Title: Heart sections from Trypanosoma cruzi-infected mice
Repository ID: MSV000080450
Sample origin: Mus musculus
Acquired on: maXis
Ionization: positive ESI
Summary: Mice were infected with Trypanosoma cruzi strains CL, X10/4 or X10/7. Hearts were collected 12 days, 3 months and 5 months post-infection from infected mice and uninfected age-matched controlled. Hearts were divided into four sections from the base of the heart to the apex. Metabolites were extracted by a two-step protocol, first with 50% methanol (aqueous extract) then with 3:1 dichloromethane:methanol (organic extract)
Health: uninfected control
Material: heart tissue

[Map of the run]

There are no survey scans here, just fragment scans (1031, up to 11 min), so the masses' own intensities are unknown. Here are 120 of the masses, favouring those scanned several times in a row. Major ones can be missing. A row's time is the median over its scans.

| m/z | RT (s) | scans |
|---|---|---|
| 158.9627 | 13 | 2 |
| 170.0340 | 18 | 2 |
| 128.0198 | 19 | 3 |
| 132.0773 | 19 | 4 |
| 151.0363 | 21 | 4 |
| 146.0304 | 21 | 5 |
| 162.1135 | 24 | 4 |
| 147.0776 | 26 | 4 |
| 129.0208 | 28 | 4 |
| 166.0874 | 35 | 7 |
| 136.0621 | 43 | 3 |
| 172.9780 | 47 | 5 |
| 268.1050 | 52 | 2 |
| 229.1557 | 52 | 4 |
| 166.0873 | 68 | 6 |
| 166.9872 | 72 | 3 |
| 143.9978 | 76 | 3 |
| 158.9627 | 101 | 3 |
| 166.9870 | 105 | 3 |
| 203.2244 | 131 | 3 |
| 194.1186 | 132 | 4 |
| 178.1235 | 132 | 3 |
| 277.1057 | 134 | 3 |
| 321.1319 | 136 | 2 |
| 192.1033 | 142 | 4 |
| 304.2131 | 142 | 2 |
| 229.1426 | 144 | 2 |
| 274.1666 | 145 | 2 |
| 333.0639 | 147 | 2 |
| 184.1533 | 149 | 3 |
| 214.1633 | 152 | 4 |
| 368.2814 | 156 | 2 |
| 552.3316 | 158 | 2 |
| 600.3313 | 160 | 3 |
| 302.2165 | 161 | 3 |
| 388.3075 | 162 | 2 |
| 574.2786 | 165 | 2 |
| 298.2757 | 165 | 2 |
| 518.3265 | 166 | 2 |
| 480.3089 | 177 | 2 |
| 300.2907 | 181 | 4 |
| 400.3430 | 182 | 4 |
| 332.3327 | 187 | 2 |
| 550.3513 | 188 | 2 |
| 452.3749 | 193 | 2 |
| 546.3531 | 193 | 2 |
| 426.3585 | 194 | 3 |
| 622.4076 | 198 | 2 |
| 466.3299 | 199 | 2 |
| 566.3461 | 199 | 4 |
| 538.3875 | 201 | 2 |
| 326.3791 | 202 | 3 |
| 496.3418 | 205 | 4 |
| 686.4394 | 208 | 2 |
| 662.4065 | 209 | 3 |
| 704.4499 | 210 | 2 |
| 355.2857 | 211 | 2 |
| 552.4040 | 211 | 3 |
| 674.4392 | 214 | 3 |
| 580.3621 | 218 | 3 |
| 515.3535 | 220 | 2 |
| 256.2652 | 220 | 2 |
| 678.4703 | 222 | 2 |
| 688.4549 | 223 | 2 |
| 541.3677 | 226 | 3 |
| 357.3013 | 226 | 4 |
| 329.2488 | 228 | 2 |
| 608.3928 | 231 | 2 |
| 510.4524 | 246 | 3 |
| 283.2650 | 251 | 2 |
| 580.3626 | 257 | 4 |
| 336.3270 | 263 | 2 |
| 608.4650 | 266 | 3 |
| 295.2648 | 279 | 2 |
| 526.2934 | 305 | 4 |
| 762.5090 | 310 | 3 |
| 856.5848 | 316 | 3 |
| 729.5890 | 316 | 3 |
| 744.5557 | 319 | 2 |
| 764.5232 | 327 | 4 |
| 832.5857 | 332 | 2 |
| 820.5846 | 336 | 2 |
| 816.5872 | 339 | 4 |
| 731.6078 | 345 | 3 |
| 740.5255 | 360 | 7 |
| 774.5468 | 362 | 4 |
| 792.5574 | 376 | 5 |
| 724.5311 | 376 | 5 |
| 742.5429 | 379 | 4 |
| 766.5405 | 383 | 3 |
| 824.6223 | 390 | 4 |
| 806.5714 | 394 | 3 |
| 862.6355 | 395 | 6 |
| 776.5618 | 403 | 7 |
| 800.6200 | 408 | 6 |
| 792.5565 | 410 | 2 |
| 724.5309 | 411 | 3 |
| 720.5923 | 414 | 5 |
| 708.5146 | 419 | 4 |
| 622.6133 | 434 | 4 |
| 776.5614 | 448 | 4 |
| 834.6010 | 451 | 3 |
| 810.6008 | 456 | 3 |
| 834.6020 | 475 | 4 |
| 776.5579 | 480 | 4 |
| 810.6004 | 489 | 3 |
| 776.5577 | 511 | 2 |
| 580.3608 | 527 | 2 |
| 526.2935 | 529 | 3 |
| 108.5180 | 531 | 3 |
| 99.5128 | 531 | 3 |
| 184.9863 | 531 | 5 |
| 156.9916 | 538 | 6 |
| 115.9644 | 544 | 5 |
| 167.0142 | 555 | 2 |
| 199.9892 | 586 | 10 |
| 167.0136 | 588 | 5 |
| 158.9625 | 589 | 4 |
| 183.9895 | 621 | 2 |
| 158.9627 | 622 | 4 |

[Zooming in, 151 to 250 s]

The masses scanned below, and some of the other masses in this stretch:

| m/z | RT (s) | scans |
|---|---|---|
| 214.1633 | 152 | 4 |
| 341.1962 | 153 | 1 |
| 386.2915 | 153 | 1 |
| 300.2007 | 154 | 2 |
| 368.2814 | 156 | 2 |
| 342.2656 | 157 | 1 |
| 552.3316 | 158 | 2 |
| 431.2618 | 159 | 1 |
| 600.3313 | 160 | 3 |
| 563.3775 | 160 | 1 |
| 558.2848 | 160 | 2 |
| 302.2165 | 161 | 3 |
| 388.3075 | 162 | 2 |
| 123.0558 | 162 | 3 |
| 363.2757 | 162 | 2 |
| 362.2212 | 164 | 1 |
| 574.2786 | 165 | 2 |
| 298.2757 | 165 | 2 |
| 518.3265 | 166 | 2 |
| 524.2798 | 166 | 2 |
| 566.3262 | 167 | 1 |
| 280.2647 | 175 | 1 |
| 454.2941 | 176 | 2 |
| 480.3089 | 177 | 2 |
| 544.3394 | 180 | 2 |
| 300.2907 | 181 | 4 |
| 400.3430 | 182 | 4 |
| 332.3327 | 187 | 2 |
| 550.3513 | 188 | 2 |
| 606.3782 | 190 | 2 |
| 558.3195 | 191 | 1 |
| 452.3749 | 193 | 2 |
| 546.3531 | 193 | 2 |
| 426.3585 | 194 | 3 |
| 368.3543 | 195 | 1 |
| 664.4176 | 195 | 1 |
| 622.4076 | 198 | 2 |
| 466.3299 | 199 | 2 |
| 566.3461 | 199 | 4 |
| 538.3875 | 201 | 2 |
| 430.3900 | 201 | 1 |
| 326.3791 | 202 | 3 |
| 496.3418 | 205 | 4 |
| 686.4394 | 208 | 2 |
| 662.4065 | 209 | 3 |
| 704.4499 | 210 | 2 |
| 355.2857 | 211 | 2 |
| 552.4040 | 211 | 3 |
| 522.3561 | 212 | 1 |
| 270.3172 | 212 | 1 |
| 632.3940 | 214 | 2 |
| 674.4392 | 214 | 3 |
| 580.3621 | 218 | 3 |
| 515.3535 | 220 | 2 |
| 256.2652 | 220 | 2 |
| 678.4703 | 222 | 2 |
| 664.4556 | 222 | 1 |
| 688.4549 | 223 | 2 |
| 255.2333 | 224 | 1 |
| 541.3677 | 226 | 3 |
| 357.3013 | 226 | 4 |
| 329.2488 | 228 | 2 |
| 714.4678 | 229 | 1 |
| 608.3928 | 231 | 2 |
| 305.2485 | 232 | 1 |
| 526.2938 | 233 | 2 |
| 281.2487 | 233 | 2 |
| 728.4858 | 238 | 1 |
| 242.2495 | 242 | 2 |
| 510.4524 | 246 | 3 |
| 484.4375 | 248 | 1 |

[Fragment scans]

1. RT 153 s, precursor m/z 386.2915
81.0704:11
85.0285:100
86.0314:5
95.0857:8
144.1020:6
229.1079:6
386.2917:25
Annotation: Level 3: CAR 14:1;O | C21H39NO5 | [M+H]+.
Assigned peaks: m/z 386.2917 C21H40NO5+ (precursor); m/z 229.1079 C11H17O5+ (loss of C10H23N); m/z 144.1020 C7H14NO2+; m/z 95.0857 C7H11+; m/z 85.0285 C4H5O2+; m/z 81.0704 C6H9+

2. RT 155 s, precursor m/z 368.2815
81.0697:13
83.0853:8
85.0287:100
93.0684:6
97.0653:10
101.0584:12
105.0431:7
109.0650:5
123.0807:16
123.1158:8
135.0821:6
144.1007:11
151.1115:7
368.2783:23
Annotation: Appears at about the same time as scan 1, and the two masses fit one molecule, C21H39NO5, as [M+H]+ there and [M+H-H2O]+ here. That would make the ion C21H38NO4+.
Assigned peaks: m/z 368.2783 C21H38NO4+ (precursor); m/z 151.1115 C10H15O+; m/z 135.0821 C9H11O+; m/z 123.1158 C9H15+; m/z 123.0807 C8H11O+; m/z 109.0650 C7H9O+; m/z 97.0653 C6H9O+; m/z 85.0287 C4H5O2+; m/z 83.0853 C6H11+; m/z 81.0697 C6H9+

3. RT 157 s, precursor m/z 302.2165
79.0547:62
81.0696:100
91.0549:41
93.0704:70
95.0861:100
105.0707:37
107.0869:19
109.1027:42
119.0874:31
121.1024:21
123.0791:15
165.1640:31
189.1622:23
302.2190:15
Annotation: Best ion formula, uncertain: C13H28N5O3+. The call may need more than this one scan. (p = 0.60).
Assigned peaks: m/z 302.2190 C13H28N5O3+ (precursor); m/z 121.1024 C9H13+ (loss of C4H15N5O3); m/z 109.1027 C8H13+ (loss of C5H15N5O3); m/z 107.0869 C8H11+ (loss of C5H17N5O3); m/z 105.0707 C8H9+; m/z 95.0861 C7H11+; m/z 93.0704 C7H9+; m/z 91.0549 C7H7+; m/z 81.0696 C6H9+; m/z 79.0547 C6H7+

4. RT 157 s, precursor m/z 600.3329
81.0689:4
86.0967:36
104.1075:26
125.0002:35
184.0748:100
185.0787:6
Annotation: Likely formula C30H50NO9P ([M+H]+, ion C30H51NO9P+). (p = 0.70). Likely class: Glycerophospholipids.
Assigned peaks: m/z 104.1075 C5H14NO+; m/z 86.0967 C5H12N+; m/z 81.0689 C6H9+

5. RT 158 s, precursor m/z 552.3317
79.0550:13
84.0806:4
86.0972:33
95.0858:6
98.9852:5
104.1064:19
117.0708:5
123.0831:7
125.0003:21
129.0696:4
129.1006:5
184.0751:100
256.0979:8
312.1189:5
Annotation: A weak lead: PC 18:1;O, C26H50NO9P, [M+H]+. (p = 0.70).
Assigned peaks: m/z 312.1189 C11H23NO7P+; m/z 256.0979 C15H14NO3+; m/z 129.0696 C10H9+; m/z 117.0708 C9H9+; m/z 104.1064 C5H14NO+; m/z 98.9852 H4O4P+; m/z 95.0858 C7H11+; m/z 86.0972 C5H12N+; m/z 84.0806 C5H10N+; m/z 79.0550 C6H7+

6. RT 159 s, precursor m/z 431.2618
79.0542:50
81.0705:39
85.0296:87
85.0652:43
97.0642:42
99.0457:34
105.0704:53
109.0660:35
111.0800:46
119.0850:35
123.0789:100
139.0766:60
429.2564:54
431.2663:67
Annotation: Small ions: 109.0660 C7H9O+, 105.0704 C8H9+, 99.0457 C5H7O2+, 85.0296 C4H5O2+, 81.0705 C6H9+. Formula: undetermined. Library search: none.

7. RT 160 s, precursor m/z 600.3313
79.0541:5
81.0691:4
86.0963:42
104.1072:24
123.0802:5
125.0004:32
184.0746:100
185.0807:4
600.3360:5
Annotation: Likely formula C30H50NO9P ([M+H]+, ion C30H51NO9P+). (p = 0.71). Likely class: Glycerophospholipids.
Assigned peaks: m/z 600.3360 C30H51NO9P+ (precursor); m/z 123.0802 C8H11O+; m/z 104.1072 C5H14NO+; m/z 86.0963 C5H12N+; m/z 81.0691 C6H9+; m/z 79.0541 C6H7+

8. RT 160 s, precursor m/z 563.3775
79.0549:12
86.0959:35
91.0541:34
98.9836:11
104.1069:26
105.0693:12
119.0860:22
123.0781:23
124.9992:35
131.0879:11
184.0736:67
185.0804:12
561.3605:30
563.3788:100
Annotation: Small ions: 119.0860 C9H11+, 104.1069 C5H14NO+, 86.0959 C5H12N+, 79.0549 C6H7+. Commonly read as 104.1069 (choline), though other structures fit. Formula: undetermined. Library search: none.

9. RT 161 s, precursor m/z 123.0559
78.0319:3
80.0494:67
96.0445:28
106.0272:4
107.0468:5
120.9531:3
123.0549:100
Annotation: [M+H]+ of C6H6N2O, probably Nicotinamide, NC(=O)c1cccnc1. (p = 0.88). Likely class: Pyridines and derivatives.
Chance of each structure for C6H6N2O [M+H]+: Nicotinamide, NC(=O)c1cccnc1 (88%); not listed (12%)
Assigned peaks: m/z 123.0549 C6H7N2O+ (precursor); m/z 96.0445 C5H6NO+ (loss of HCN); m/z 80.0494 C5H6N+ (loss of HNCO)

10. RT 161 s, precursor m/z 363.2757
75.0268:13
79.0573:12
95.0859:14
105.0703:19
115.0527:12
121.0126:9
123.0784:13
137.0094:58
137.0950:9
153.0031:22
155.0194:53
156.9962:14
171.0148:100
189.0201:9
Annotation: Small ions: 105.0703 C8H9+, 95.0859 C7H11+. Formula: undetermined. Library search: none.

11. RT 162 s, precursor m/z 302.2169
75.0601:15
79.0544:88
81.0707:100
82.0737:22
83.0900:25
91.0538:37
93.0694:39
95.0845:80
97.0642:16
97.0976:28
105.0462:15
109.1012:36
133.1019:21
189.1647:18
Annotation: Small ions: 109.1012 C8H13+, 81.0707 C6H9+, 79.0544 C6H7+. Ranked ion formulas (unconfirmed): C16H32NO2S+ 0.09. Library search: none.

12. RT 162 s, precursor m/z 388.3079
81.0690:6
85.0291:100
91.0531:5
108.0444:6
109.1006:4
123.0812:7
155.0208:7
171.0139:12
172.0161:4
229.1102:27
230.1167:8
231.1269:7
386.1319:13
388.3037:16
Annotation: Best ion formula, uncertain: C21H42NO5+. (p = 0.78).
Assigned peaks: m/z 123.0812 C8H11O+; m/z 109.1006 C8H13+; m/z 108.0444 C6H6NO+; m/z 91.0531 C7H7+; m/z 85.0291 C4H5O2+; m/z 81.0690 C6H9+

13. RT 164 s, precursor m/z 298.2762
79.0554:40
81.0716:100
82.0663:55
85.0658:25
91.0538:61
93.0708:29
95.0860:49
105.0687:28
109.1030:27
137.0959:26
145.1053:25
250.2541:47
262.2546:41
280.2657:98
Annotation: Best ion formula, uncertain: C18H36NO2+. (p = 0.79).
Assigned peaks: m/z 280.2657 C18H34NO+ (loss of H2O); m/z 262.2546 C18H32N+ (loss of 2 H2O); m/z 250.2541 C17H32N+ (loss of CH4O2); m/z 137.0959 C9H13O+; m/z 105.0687 C8H9+; m/z 95.0860 C7H11+; m/z 93.0708 C7H9+; m/z 91.0538 C7H7+; m/z 85.0658 C5H9O+; m/z 82.0663 C5H8N+; m/z 79.0554 C6H7+

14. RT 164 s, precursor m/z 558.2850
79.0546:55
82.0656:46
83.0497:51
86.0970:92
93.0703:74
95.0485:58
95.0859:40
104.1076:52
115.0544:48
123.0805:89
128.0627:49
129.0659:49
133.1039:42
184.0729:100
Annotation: Small ions: 115.0544 C9H7+, 104.1076 C5H14NO+, 95.0859 C7H11+, 93.0703 C7H9+, 86.0970 C5H12N+, 82.0656 C5H8N+, 79.0546 C6H7+. Commonly read as 104.1076 (choline), though other structures fit. Formula: undetermined. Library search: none.

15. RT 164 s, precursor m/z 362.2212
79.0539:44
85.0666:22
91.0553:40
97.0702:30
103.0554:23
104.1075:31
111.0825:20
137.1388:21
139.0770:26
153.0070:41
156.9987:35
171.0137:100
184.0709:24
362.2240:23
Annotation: Small ions: 139.0770 C8H11O2+, 104.1075 C5H14NO+, 103.0554 C8H7+, 91.0553 C7H7+. Commonly read as 104.1075 (choline), 91.0553 (benzyl or tropylium), though other structures fit. Formula: undetermined. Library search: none.

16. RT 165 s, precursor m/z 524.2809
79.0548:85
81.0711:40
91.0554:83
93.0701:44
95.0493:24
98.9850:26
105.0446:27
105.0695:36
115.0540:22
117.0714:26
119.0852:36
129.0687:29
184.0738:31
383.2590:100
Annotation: Losses from the precursor: C2H8NO4P to 383.2590. Small ions: 93.0701 C7H9+, 91.0554 C7H7+, 81.0711 C6H9+, 79.0548 C6H7+. Commonly read as 91.0554 (benzyl or tropylium), though other structures fit. Formula: undetermined. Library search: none.

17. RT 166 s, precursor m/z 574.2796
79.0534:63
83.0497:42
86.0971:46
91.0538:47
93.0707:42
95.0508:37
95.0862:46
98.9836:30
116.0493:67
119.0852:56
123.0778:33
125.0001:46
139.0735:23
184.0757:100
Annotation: Small ions: 95.0862 C7H11+, 93.0707 C7H9+, 86.0971 C5H12N+. Formula: undetermined. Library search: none.

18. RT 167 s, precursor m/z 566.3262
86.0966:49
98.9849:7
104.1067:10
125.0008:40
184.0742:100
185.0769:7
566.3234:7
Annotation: Best ion formula, uncertain: C30H49NO7P+. (p = 0.51).
Assigned peaks: m/z 566.3234 C30H49NO7P+ (precursor); m/z 104.1067 C5H14NO+; m/z 98.9849 H4O4P+; m/z 86.0966 C5H12N+

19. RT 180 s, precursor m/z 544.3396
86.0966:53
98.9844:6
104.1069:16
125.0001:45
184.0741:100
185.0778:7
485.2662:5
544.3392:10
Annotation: Best ion formula, uncertain: C26H52NNaO7P+. (p = 0.81). Likely class: Glycerophospholipids.
Assigned peaks: m/z 544.3392 C26H52NNaO7P+ (precursor); m/z 485.2662 C23H43NaO7P+ (loss of C3H9N); m/z 104.1069 C5H14NO+; m/z 86.0966 C5H12N+

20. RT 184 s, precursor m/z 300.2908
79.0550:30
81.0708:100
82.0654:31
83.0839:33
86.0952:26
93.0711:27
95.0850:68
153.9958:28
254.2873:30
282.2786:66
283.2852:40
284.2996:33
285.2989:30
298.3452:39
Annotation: Ion formula C18H38NO2+; adduct and structure open. Much of the strong signal is not assigned to this ion.

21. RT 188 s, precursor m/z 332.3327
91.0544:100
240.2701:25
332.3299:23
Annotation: Ion formula C23H42N+; adduct and structure open. (p = 0.97). Likely class: Benzene and substituted derivatives. A better scan would help confirm this.
Assigned peaks: m/z 332.3299 C23H42N+ (precursor); m/z 240.2701 C16H34N+ (loss of C7H8); m/z 91.0544 C7H7+

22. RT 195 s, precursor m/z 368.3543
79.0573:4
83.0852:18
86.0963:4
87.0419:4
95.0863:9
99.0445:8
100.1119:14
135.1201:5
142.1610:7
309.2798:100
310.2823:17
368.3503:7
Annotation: Best ion formula, uncertain: C23H46NO2+. A better scan would help confirm this. (p = 0.80).
Assigned peaks: m/z 368.3503 C23H46NO2+ (precursor); m/z 309.2798 C20H37O2+ (loss of C3H9N); m/z 100.1119 C6H14N+; m/z 99.0445 C5H7O2+; m/z 95.0863 C7H11+; m/z 86.0963 C5H12N+; m/z 83.0852 C6H11+

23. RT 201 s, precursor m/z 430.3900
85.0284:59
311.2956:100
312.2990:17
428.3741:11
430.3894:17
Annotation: Best ion formula, uncertain: C25H52NO4+. (p = 0.87).
Chance of each structure for C25H52NO4 [M]+: bis(2-hydroxyethyl)-methyl-(2-octadecanoyloxyethyl)azanium, CCCCCCCCCCCCCCCCCC(=O)OCC[N+](C)(CCO)CCO (45%); not listed (55%)
Assigned peaks: m/z 430.3894 C25H52NO4+ (precursor); m/z 311.2956 C20H39O2+ (loss of C5H13NO2); m/z 85.0284 C4H5O2+

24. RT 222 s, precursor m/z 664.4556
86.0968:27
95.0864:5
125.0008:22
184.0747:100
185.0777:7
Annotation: Probably PC 26:1;O, C34H66NO9P, as [M+H]+. (p = 0.76).
Assigned peaks: m/z 95.0864 C7H11+; m/z 86.0968 C5H12N+

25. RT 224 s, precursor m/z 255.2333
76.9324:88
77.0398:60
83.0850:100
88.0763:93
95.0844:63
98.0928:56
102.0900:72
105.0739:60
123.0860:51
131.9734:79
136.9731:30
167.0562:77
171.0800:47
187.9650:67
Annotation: Ion formula C16H31O2+; adduct and structure open. A better scan would help confirm this. Much of the strong signal is not assigned to this ion.

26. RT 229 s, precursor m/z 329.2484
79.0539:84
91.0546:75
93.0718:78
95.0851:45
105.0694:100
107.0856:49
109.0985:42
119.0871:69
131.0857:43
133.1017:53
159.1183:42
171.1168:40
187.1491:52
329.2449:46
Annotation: Ion formula C22H33O2+; adduct and structure open. (p = 1.00).
Assigned peaks: m/z 329.2449 C22H33O2+ (precursor); m/z 187.1491 C14H19+ (loss of C8H14O2); m/z 171.1168 C13H15+ (loss of C9H18O2); m/z 159.1183 C12H15+ (loss of C10H18O2); m/z 133.1017 C10H13+ (loss of C12H20O2); m/z 131.0857 C10H11+ (loss of C12H22O2); m/z 119.0871 C9H11+; m/z 107.0856 C8H11+; m/z 105.0694 C8H9+; m/z 95.0851 C7H11+; m/z 91.0546 C7H7+; m/z 79.0539 C6H7+

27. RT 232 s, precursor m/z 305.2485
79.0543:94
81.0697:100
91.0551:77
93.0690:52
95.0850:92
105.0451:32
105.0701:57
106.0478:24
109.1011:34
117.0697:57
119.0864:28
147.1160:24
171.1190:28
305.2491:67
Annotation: Ion formula C20H33O2+; adduct and structure open. (p = 1.00).
Assigned peaks: m/z 305.2491 C20H33O2+ (precursor); m/z 147.1160 C11H15+ (loss of C9H18O2); m/z 119.0864 C9H11+ (loss of C11H22O2); m/z 117.0697 C9H9+ (loss of C11H24O2); m/z 109.1011 C8H13+ (loss of C12H20O2); m/z 105.0701 C8H9+; m/z 95.0850 C7H11+; m/z 93.0690 C7H9+; m/z 91.0551 C7H7+; m/z 81.0697 C6H9+; m/z 79.0543 C6H7+

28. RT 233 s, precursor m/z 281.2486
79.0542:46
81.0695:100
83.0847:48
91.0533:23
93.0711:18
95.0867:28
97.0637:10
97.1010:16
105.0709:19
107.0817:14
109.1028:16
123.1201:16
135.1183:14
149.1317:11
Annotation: Ion formula C18H33O2+; adduct and structure open. (p = 0.99).
Assigned peaks: m/z 149.1317 C11H17+ (loss of C7H16O2); m/z 135.1183 C10H15+ (loss of C8H18O2); m/z 109.1028 C8H13+ (loss of C10H20O2); m/z 105.0709 C8H9+; m/z 97.1010 C7H13+ (loss of C11H20O2); m/z 97.0637 C6H9O+ (loss of C12H24O); m/z 95.0867 C7H11+ (loss of C11H22O2); m/z 93.0711 C7H9+ (loss of C11H24O2); m/z 91.0533 C7H7+; m/z 83.0847 C6H11+ (loss of C12H22O2); m/z 81.0695 C6H9+; m/z 79.0542 C6H7+

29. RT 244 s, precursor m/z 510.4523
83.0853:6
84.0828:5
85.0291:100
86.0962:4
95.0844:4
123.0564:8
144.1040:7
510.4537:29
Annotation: Ion formula C31H60NO4+; adduct and structure open. (p = 0.93). Likely class: Fatty Acyls. A better scan would help confirm this.
Assigned peaks: m/z 510.4537 C31H60NO4+ (precursor); m/z 95.0844 C7H11+; m/z 86.0962 C5H12N+; m/z 85.0291 C4H5O2+; m/z 83.0853 C6H11+

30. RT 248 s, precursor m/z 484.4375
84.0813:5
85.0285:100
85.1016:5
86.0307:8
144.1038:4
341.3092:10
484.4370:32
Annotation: Lipid: CAR 22:0 (C29H57NO4, [M+H]+). The spectrum gives chain length, not branching or attachment site.
Assigned peaks: m/z 484.4370 C29H58NO4+ (precursor); m/z 85.1016 C6H13+; m/z 85.0285 C4H5O2+; m/z 84.0813 C5H10N+

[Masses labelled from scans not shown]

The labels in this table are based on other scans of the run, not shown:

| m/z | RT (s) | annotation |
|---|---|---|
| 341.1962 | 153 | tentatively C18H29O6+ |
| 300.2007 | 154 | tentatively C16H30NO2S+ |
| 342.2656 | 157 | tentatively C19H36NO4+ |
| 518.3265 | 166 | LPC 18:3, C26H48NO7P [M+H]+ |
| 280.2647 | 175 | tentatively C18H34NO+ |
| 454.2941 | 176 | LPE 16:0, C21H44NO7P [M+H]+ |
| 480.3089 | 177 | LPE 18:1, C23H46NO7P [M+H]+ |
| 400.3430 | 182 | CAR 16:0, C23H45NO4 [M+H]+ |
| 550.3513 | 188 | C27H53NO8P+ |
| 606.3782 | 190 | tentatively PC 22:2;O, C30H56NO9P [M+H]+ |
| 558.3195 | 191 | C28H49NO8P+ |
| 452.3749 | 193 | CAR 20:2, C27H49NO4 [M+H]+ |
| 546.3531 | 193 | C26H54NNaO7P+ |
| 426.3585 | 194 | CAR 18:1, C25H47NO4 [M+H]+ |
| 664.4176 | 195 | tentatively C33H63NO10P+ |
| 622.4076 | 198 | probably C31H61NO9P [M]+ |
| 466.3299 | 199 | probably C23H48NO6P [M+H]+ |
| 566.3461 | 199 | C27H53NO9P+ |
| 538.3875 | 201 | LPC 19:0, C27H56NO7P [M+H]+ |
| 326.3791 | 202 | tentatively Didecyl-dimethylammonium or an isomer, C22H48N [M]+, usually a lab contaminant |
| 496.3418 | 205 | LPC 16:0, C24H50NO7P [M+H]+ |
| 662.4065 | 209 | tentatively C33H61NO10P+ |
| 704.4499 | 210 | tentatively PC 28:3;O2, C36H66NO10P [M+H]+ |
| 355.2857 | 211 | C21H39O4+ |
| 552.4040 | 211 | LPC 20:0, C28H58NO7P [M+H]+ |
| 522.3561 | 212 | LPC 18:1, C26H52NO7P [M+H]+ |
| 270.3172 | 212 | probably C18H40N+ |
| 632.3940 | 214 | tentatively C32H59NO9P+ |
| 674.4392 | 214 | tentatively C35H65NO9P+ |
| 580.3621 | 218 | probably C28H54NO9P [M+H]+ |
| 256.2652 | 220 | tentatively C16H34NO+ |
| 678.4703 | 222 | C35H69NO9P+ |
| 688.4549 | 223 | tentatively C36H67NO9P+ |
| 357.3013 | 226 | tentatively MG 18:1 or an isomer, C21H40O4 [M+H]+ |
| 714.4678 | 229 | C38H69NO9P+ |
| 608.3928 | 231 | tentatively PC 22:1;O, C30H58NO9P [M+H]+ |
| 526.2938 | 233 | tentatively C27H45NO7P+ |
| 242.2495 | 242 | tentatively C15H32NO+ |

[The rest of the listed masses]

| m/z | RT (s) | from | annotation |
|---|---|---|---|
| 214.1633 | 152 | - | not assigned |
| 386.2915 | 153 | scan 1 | CAR 14:1;O, C21H39NO5 [M+H]+ |
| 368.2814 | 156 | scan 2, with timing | probably [M+H-H2O]+ of the molecule that gives 386.2915 (CAR 14:1;O) |
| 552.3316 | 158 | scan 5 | tentatively PC 18:1;O, C26H50NO9P [M+H]+ |
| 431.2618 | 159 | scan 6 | not assigned |
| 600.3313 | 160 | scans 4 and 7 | probably C30H50NO9P [M+H]+ |
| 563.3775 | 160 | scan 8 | not assigned |
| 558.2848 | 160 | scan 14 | not assigned |
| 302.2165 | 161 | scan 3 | tentatively C13H28N5O3+ |
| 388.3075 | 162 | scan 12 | tentatively C21H42NO5+ |
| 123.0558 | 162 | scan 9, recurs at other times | likely Nicotinamide, C6H6N2O [M+H]+ (perhaps background, or a peak's tail) |
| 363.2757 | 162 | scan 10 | not assigned |
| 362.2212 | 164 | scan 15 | not assigned |
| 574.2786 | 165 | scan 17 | not assigned |
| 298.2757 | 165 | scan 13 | tentatively C18H36NO2+ |
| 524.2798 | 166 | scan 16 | not assigned |
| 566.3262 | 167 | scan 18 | tentatively C30H49NO7P+ |
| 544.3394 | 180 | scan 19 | tentatively C26H52NNaO7P+ |
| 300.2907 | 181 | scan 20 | probably C18H38NO2+ (the spectrum may be mixed) |
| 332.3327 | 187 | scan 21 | probably C23H42N+ |
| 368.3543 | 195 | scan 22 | tentatively C23H46NO2+ |
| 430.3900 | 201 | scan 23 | tentatively C25H52NO4+ |
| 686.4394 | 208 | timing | probably [M+H-H2O]+ of the molecule that gives 704.4499 (tentatively PC 28:3;O2) |
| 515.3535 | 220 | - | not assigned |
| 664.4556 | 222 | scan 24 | likely PC 26:1;O, C34H66NO9P [M+H]+ |
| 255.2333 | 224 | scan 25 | probably C16H31O2+ (the spectrum may be mixed) |
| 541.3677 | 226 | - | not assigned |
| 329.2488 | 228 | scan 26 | C22H33O2+ |
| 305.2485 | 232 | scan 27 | C20H33O2+ |
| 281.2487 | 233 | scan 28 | C18H33O2+ |
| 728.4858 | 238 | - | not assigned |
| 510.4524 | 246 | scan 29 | probably C31H60NO4+ |
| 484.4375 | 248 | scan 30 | CAR 22:0, C29H57NO4 [M+H]+ |

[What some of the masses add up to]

- At 153 s, 2 masses probably come from one molecule, CAR 14:1;O (C21H39NO5): 386.2915 [M+H]+ and 368.2814 [M+H-H2O]+.
- At 210 s, 2 masses probably come from one molecule, tentatively PC 28:3;O2 (C36H66NO10P): 704.4499 [M+H]+ and 686.4394 [M+H-H2O]+.